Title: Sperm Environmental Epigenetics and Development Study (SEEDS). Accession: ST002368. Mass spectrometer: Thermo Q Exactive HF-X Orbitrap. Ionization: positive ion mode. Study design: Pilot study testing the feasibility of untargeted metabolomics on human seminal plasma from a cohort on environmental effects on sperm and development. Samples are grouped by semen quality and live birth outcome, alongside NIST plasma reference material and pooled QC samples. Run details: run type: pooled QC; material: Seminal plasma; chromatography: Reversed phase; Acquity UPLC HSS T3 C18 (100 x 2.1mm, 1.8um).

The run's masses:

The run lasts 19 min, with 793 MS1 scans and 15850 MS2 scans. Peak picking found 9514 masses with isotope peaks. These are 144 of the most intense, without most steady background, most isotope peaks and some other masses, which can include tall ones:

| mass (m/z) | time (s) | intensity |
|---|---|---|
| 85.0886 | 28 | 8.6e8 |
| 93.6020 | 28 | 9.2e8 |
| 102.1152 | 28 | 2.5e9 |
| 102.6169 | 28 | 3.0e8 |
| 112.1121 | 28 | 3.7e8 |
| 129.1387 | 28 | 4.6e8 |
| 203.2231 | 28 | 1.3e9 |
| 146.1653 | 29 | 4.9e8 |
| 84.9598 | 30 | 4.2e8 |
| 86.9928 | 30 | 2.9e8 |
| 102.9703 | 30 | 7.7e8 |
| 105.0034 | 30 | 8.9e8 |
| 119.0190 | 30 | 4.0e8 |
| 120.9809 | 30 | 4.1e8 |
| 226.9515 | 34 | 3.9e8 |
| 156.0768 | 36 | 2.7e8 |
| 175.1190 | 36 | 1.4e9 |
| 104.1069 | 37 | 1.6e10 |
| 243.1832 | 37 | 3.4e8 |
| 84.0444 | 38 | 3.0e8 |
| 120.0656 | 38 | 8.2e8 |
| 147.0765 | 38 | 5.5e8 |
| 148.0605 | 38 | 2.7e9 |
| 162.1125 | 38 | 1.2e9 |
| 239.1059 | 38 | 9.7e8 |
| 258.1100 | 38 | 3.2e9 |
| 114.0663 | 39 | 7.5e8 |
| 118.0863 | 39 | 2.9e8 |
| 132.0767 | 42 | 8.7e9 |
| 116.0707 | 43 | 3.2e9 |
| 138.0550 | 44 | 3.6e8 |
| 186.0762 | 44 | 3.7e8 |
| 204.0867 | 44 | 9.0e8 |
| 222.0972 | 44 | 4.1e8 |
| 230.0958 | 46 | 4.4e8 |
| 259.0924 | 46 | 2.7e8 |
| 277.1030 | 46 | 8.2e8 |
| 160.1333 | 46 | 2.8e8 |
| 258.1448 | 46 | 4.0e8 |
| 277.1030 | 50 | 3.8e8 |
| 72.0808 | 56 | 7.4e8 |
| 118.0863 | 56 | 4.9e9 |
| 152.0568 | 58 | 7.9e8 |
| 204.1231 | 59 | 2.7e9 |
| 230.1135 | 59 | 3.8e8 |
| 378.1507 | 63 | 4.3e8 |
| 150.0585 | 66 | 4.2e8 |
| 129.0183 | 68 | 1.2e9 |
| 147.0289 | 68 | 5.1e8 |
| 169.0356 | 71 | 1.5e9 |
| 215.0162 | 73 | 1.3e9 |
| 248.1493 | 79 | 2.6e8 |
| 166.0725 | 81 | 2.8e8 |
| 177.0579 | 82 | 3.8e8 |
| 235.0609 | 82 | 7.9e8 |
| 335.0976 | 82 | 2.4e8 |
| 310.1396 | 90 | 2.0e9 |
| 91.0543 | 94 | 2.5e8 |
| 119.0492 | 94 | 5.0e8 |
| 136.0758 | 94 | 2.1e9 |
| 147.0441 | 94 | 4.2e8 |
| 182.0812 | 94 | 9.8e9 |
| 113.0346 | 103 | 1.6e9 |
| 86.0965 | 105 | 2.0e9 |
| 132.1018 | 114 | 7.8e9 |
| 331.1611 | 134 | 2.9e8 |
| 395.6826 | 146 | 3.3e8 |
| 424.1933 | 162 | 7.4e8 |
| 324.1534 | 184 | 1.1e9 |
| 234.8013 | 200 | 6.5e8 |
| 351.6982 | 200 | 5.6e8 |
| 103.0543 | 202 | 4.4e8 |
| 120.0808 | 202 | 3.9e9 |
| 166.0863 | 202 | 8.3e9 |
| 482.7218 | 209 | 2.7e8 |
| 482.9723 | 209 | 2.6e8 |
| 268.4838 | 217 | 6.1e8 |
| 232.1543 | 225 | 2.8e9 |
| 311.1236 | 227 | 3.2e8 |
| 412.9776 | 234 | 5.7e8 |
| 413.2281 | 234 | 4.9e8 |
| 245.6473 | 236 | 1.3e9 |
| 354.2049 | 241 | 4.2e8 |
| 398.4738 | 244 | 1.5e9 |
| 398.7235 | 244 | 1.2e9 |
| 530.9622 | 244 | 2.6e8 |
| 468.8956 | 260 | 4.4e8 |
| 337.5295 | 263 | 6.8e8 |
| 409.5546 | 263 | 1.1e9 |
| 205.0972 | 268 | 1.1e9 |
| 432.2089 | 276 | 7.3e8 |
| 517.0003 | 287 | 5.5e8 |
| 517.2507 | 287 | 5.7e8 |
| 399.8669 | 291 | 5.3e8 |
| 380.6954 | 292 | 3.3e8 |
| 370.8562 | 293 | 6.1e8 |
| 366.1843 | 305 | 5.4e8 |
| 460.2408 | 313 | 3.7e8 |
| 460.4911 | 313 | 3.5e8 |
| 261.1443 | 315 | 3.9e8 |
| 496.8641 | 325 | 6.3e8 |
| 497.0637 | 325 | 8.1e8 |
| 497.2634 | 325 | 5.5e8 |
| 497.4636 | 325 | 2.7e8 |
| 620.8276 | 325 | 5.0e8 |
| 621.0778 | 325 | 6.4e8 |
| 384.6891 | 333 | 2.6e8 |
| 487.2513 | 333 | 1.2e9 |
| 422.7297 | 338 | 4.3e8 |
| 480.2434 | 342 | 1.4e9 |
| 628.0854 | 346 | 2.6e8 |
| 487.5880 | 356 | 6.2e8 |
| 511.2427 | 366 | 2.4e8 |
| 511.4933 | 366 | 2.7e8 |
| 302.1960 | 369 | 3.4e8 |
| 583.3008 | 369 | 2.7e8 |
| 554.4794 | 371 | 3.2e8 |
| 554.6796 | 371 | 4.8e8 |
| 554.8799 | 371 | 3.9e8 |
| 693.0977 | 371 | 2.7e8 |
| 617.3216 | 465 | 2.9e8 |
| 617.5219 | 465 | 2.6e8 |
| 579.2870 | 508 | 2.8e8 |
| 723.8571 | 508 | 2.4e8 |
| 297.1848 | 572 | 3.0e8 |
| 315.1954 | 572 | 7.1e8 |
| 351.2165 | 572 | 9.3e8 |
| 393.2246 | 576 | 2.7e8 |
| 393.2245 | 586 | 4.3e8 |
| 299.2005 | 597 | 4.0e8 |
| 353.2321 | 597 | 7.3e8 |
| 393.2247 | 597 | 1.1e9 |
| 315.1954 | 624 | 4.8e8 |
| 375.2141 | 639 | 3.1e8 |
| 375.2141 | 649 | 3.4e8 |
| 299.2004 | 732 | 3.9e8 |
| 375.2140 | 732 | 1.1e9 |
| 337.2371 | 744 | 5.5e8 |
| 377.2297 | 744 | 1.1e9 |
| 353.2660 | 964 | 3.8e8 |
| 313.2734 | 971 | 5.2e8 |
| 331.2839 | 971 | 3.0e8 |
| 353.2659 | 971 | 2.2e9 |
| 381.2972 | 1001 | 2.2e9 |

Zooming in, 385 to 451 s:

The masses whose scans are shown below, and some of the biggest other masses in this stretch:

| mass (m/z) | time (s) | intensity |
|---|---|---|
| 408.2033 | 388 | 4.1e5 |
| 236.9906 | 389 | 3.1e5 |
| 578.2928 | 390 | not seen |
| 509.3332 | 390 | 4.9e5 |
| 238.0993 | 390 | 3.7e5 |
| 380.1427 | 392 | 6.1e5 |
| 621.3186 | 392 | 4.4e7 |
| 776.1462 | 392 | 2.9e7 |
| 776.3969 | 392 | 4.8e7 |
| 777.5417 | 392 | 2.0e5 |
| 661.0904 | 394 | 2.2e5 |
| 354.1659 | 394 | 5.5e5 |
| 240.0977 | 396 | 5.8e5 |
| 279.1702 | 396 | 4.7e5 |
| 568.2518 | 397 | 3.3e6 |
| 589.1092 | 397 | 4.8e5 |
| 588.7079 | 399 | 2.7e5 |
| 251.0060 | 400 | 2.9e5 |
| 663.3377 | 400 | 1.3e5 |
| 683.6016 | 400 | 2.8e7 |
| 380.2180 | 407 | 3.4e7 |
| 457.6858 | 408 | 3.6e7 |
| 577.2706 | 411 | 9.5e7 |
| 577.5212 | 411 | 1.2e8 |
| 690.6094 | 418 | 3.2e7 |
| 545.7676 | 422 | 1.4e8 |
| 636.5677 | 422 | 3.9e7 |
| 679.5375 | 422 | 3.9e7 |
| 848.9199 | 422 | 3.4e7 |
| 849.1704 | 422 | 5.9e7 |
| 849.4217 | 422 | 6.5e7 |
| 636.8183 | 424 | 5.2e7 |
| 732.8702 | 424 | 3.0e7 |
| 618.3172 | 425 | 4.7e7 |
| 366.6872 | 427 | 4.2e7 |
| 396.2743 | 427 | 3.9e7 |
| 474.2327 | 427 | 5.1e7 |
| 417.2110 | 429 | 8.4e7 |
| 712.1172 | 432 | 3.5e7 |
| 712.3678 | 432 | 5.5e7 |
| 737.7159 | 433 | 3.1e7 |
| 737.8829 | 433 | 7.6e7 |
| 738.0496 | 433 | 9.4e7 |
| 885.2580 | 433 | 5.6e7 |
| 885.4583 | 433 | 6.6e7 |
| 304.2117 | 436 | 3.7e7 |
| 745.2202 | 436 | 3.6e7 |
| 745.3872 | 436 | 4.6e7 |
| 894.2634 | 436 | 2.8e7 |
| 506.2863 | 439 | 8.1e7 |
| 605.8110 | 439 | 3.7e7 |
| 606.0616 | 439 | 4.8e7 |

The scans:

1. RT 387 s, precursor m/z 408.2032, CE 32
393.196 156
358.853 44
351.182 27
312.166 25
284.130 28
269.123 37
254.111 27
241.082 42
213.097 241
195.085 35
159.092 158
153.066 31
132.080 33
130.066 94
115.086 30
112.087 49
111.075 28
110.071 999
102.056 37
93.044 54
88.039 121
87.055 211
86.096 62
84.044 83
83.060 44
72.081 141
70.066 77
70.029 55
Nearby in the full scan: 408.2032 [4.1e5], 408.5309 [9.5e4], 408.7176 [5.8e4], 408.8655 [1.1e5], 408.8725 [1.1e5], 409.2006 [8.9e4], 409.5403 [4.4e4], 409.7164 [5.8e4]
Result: Fragments with one fitting formula: 130.066 C9H8N+, 110.071 C5H8N3+, 93.044 C5H5N2+, 88.039 C3H6NO2+, 87.055 C3H7N2O+, 86.096 C5H12N+, 84.044 C4H6NO+, 72.081 C4H10N+, 70.066 C4H8N+, 70.029 C3H4NO+. No confident formula. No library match.

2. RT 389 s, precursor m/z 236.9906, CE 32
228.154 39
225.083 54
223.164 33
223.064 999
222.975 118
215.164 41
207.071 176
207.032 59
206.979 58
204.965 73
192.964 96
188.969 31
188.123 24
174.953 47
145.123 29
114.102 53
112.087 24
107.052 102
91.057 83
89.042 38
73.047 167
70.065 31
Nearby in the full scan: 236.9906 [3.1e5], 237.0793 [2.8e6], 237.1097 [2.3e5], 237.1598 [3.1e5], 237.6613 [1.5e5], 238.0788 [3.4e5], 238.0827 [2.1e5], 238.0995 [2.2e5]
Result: Reads as siloxane background ion. Confidence 0.95. The spectrum may be mixed.

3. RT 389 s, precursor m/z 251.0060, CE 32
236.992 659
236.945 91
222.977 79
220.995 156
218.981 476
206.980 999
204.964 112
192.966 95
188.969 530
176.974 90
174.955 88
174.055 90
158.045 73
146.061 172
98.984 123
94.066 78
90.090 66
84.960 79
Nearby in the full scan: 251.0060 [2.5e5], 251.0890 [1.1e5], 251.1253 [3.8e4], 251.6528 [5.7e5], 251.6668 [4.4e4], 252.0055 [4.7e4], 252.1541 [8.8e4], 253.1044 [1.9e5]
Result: Reads as inorganic or metal-containing ion. Confidence 0.80. The spectrum may be mixed.

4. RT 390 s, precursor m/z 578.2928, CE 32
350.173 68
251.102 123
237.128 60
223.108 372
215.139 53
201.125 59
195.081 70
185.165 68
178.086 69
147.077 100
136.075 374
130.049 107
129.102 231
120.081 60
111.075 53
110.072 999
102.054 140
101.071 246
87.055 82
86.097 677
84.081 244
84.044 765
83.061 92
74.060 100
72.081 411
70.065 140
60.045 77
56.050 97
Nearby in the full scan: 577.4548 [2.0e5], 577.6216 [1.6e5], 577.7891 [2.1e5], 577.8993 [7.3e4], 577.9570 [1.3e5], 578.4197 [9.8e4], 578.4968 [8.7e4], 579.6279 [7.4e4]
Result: Fragments with one fitting formula: 147.077 C5H11N2O3+, 136.075 C8H10NO+, 130.049 C5H8NO3+, 129.102 C6H13N2O+, 120.081 C8H10N+, 110.072 C5H8N3+, 101.071 C4H9N2O+, 87.055 C3H7N2O+, 86.097 C5H12N+, 84.081 C5H10N+, 84.044 C4H6NO+, 83.061 C4H7N2+, 74.060 C3H8NO+, 72.081 C4H10N+, 70.065 C4H8N+, 60.045 C2H6NO+, 56.050 C3H6N+. Tentative formulas, best first: C25H44N3O12+ 0.36. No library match.

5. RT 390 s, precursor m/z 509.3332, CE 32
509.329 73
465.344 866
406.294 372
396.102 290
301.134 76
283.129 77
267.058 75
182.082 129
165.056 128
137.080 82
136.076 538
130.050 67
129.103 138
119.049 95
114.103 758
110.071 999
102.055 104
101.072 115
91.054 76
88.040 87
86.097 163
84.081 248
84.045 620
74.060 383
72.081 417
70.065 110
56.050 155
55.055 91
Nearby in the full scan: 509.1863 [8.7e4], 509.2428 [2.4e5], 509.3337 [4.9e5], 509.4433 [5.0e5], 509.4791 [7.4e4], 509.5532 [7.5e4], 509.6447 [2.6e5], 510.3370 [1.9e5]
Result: Ion formula probably C26H45N4O6+. Confidence 0.51. The spectrum may be mixed.
Fragment ions:
509.329 precursor
465.344 C25H45N4O4+ (CO2 lost)
406.294 C22H38N4O3+•
283.129 C13H19N2O5+
182.082 C9H12NO3+
136.076 C8H10NO+
130.050 C5H8NO3+
129.103 C6H13N2O+
119.049 C8H7O+
114.103 C5H12N3+
110.071 C5H8N3+
102.055 C4H8NO2+
101.072 C4H9N2O+
91.054 C7H7+
88.040 C3H6NO2+
86.097 C5H12N+
84.081 C5H10N+
84.045 C4H6NO+
74.060 C3H8NO+
72.081 C4H10N+
70.065 C4H8N+
56.050 C3H6N+
55.055 C4H7+

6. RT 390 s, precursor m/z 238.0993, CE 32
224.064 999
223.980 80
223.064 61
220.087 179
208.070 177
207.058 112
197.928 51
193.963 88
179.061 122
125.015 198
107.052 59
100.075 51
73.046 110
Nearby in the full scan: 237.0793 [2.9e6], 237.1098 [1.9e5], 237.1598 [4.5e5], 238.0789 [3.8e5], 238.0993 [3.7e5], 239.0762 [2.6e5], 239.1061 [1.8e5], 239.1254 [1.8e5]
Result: The ion is C13H17ClNO+. A better scan would help confirm this. The spectrum may be mixed.

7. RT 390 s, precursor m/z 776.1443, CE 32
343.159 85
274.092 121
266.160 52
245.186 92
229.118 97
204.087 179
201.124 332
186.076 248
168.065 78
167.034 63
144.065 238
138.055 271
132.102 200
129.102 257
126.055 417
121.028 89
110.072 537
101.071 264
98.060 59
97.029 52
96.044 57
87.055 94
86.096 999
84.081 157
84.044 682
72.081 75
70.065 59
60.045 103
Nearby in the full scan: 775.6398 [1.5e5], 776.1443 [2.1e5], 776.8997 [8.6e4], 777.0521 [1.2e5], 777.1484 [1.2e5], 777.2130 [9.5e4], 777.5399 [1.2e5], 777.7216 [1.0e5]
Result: Reads as multiply charged ion. Another ion of the same compound would help confirm this. Confidence 0.90. The spectrum may be mixed.

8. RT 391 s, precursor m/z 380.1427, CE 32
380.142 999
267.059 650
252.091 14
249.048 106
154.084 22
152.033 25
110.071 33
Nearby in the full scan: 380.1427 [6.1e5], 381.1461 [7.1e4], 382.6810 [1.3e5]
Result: Ion C15H23N3NaO7+, likely [M+Na]+ of C15H23N3O7; structure open. Confidence 0.98.
Fragment ions:
380.142 precursor
267.059 C9H12N2NaO6+
249.048 C9H10N2NaO5+
110.071 C5H8N3+
Candidates for C15H23N3O7 [M+Na]+, with the chance of each:
CCC(C)C(NC(=O)C(CC(=O)O)NC(=O)C1CCC(=O)N1)C(=O)O (in silico) 10%
CC(C)CC(NC(=O)C(CC(=O)O)NC(=O)C1CCC(=O)N1)C(=O)O (in silico) 8%
not listed 82%

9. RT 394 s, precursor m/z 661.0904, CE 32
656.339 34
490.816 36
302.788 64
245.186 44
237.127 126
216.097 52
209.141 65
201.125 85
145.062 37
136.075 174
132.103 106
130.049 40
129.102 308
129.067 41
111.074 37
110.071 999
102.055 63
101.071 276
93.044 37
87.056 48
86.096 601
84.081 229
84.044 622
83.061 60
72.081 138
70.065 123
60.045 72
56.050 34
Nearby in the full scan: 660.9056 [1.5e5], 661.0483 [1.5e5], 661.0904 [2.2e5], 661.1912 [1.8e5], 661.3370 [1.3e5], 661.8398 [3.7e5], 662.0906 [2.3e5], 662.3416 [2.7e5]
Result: Fragments with one fitting formula: 129.102 C6H13N2O+, 110.071 C5H8N3+, 102.055 C4H8NO2+, 101.071 C4H9N2O+, 86.096 C5H12N+, 84.081 C5H10N+, 84.044 C4H6NO+, 83.061 C4H7N2+, 72.081 C4H10N+, 70.065 C4H8N+, 60.045 C2H6NO+. No confident formula. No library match. The spectrum may be mixed.

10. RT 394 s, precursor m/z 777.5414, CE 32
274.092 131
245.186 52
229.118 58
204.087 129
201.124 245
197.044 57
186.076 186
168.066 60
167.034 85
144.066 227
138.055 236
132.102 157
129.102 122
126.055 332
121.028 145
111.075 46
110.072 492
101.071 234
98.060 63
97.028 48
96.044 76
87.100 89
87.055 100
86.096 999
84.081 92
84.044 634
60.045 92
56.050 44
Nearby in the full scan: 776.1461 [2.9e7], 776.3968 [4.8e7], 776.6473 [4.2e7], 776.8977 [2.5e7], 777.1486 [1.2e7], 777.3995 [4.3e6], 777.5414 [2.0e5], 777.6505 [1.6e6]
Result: Fragments with one fitting formula: 168.066 C8H10NO3+, 144.066 C6H10NO3+, 138.055 C7H8NO2+, 132.102 C6H14NO2+, 129.102 C6H13N2O+, 126.055 C6H8NO2+, 110.072 C5H8N3+, 101.071 C4H9N2O+, 98.060 C5H8NO+, 96.044 C5H6NO+, 87.055 C3H7N2O+, 86.096 C5H12N+, 84.081 C5H10N+, 84.044 C4H6NO+, 60.045 C2H6NO+. No confident formula. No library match. The spectrum may be mixed.

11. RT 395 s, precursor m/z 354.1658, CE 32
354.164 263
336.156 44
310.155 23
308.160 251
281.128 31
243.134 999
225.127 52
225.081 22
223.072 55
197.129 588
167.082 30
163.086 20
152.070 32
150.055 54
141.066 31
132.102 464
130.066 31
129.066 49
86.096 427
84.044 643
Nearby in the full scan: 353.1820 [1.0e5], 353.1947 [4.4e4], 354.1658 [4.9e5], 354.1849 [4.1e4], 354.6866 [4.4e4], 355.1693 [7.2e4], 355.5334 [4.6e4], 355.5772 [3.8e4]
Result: The ion is C16H24N3O6+. Confidence 0.99.
Fragment ions:
354.164 precursor
336.156 C16H22N3O5+ (H2O lost)
308.160 C15H22N3O4+ (CH2O2 lost)
243.134 C11H19N2O4+
223.072 C10H11N2O4+
197.129 C10H17N2O2+
150.055 C8H8NO2+
132.102 C6H14NO2+
129.066 C5H9N2O2+
86.096 C5H12N+
84.044 C4H6NO+

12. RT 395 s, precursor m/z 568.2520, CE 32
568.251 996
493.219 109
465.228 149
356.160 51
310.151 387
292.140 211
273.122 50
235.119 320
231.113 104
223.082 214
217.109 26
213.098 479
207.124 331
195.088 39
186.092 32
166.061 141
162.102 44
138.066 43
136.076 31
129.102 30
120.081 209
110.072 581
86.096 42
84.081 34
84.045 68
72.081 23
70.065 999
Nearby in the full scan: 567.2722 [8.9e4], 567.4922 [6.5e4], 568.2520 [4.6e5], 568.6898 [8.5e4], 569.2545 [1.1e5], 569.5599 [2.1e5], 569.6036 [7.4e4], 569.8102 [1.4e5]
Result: Ion C27H34N7O7+, likely [M+H]+ of C27H33N7O7; structure open. Confidence 0.97.
Fragment ions:
568.251 precursor
493.219 C25H29N6O5+ (C2H5NO2 lost)
310.151 C13H20N5O4+
231.113 C13H15N2O2+
213.098 C8H13N4O3+
207.124 C10H15N4O+
166.061 C7H8N3O2+
162.102 C9H12N3+
138.066 C6H8N3O+
120.081 C8H10N+
110.072 C5H8N3+
86.096 C5H12N+
84.045 C4H6NO+
70.065 C4H8N+
Candidates for C27H33N7O7 [M+H]+, with the chance of each:
O=C(O)CNC(=O)C(Cc1cnc[nH]1)NC(=O)C1CCCN1C(=O)C(Cc1ccccc1)NC(=O)C1CCC(=O)N1 (in silico) 22%
not listed 78%

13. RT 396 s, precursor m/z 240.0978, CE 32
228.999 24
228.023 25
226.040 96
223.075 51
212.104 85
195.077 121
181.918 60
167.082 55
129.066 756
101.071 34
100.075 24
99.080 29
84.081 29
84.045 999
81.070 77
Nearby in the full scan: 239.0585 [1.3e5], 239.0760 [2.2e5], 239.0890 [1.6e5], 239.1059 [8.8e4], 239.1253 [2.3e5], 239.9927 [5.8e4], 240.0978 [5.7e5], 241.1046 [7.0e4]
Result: The ion is C10H14N3O4+. Confidence 0.99.
Fragment ions:
212.104 C9H14N3O3+ (CO lost)
195.077 C9H11N2O3+ (CH3NO lost)
167.082 C8H11N2O2+ (C2H3NO2 lost)
129.066 C5H9N2O2+
84.045 C4H6NO+
81.070 C6H9+

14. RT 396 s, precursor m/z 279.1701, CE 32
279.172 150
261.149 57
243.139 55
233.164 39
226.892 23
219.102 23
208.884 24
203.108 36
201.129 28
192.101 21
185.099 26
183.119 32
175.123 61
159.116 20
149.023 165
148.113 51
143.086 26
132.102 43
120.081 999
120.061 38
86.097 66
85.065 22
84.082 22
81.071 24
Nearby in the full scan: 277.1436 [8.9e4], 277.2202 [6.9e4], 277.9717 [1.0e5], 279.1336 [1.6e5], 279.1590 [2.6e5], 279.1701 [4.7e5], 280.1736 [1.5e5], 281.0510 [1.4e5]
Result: Ion C15H23N2O3+, likely [M+H]+ of C15H22N2O3; structure open. Confidence 0.93.
Fragment ions:
279.172 precursor
175.123 C11H15N2+
149.023 C8H5O3+
148.113 C10H14N+
132.102 C6H14NO2+
120.081 C8H10N+
86.097 C5H12N+

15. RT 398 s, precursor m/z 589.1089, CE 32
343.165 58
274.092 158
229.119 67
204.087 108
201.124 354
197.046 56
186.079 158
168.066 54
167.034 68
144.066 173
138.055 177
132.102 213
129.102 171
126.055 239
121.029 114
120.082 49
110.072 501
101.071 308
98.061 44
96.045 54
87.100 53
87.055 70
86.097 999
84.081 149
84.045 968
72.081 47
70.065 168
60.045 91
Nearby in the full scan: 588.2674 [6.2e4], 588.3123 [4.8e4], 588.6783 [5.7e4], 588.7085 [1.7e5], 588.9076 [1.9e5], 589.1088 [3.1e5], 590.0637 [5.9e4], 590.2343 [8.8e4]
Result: Fragments with one fitting formula: 168.066 C8H10NO3+, 144.066 C6H10NO3+, 138.055 C7H8NO2+, 132.102 C6H14NO2+, 129.102 C6H13N2O+, 126.055 C6H8NO2+, 110.072 C5H8N3+, 101.071 C4H9N2O+, 96.045 C5H6NO+, 87.055 C3H7N2O+, 86.097 C5H12N+, 84.081 C5H10N+, 84.045 C4H6NO+, 70.065 C4H8N+, 60.045 C2H6NO+. No confident formula. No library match. The spectrum may be mixed.

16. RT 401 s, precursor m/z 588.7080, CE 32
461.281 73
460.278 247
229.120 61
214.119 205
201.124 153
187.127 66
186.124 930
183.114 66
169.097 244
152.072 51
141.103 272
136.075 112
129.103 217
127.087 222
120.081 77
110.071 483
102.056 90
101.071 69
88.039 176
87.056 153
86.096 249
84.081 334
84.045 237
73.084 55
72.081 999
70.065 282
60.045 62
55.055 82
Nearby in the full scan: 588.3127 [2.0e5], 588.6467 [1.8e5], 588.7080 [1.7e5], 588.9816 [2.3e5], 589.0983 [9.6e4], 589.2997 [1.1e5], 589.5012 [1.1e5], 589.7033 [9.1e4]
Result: Fragments with one fitting formula: 169.097 C8H13N2O2+, 141.103 C7H13N2O+, 129.103 C6H13N2O+, 127.087 C6H11N2O+, 120.081 C8H10N+, 110.071 C5H8N3+, 101.071 C4H9N2O+, 88.039 C3H6NO2+, 87.056 C3H7N2O+, 86.096 C5H12N+, 84.081 C5H10N+, 84.045 C4H6NO+, 72.081 C4H10N+, 70.065 C4H8N+, 60.045 C2H6NO+, 55.055 C4H7+. No confident formula. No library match. The spectrum may be mixed.

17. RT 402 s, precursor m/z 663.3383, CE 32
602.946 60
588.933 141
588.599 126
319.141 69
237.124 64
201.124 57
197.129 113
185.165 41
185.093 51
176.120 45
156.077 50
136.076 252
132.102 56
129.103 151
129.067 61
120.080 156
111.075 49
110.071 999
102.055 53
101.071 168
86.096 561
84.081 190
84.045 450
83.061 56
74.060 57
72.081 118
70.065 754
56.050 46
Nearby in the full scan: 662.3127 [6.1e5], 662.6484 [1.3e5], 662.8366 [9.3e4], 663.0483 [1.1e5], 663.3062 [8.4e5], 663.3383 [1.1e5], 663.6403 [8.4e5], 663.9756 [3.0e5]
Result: Ion formula probably C28H49N6O12+. The selected precursor is its M+2 isotope peak. Confidence 0.55. The spectrum may be mixed.

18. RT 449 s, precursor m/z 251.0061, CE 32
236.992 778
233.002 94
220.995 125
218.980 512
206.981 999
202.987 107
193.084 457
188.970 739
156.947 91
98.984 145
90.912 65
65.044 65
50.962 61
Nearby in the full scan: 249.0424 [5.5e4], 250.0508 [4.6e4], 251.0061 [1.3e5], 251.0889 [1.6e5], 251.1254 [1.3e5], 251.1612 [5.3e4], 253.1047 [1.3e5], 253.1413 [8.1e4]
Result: Reads as inorganic or metal-containing ion. Confidence 0.80. The spectrum may be mixed.

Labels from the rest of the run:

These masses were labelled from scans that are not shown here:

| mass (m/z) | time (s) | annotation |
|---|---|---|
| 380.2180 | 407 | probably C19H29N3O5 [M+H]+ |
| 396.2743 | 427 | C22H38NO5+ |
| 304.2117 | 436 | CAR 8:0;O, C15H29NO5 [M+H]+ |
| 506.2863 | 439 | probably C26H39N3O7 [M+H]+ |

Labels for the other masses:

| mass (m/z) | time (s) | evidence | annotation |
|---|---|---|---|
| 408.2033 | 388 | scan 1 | unassigned |
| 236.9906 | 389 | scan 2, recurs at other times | probably a siloxane background ion (perhaps background, or a peak's tail) |
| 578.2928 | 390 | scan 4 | unassigned |
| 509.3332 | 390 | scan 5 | tentatively C26H45N4O6+ (the spectrum may be mixed) |
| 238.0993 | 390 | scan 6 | probably C13H17ClNO+ (the spectrum may be mixed) |
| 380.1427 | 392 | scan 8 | probably C15H23N3O7 [M+Na]+ |
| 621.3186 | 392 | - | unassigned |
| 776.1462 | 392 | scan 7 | probably a multiply charged ion |
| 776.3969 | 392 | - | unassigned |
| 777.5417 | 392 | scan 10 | unassigned |
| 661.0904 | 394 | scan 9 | unassigned |
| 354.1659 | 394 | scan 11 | C16H24N3O6+ |
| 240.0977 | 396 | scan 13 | C10H14N3O4+ |
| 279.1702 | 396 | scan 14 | probably C15H22N2O3 [M+H]+ |
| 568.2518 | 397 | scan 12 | probably C27H33N7O7 [M+H]+ |
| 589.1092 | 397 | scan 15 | unassigned |
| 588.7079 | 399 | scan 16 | unassigned |
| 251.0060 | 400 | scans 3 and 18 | probably an inorganic or metal-containing ion |
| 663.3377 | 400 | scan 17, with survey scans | probably an isotope peak of 661.3409 |
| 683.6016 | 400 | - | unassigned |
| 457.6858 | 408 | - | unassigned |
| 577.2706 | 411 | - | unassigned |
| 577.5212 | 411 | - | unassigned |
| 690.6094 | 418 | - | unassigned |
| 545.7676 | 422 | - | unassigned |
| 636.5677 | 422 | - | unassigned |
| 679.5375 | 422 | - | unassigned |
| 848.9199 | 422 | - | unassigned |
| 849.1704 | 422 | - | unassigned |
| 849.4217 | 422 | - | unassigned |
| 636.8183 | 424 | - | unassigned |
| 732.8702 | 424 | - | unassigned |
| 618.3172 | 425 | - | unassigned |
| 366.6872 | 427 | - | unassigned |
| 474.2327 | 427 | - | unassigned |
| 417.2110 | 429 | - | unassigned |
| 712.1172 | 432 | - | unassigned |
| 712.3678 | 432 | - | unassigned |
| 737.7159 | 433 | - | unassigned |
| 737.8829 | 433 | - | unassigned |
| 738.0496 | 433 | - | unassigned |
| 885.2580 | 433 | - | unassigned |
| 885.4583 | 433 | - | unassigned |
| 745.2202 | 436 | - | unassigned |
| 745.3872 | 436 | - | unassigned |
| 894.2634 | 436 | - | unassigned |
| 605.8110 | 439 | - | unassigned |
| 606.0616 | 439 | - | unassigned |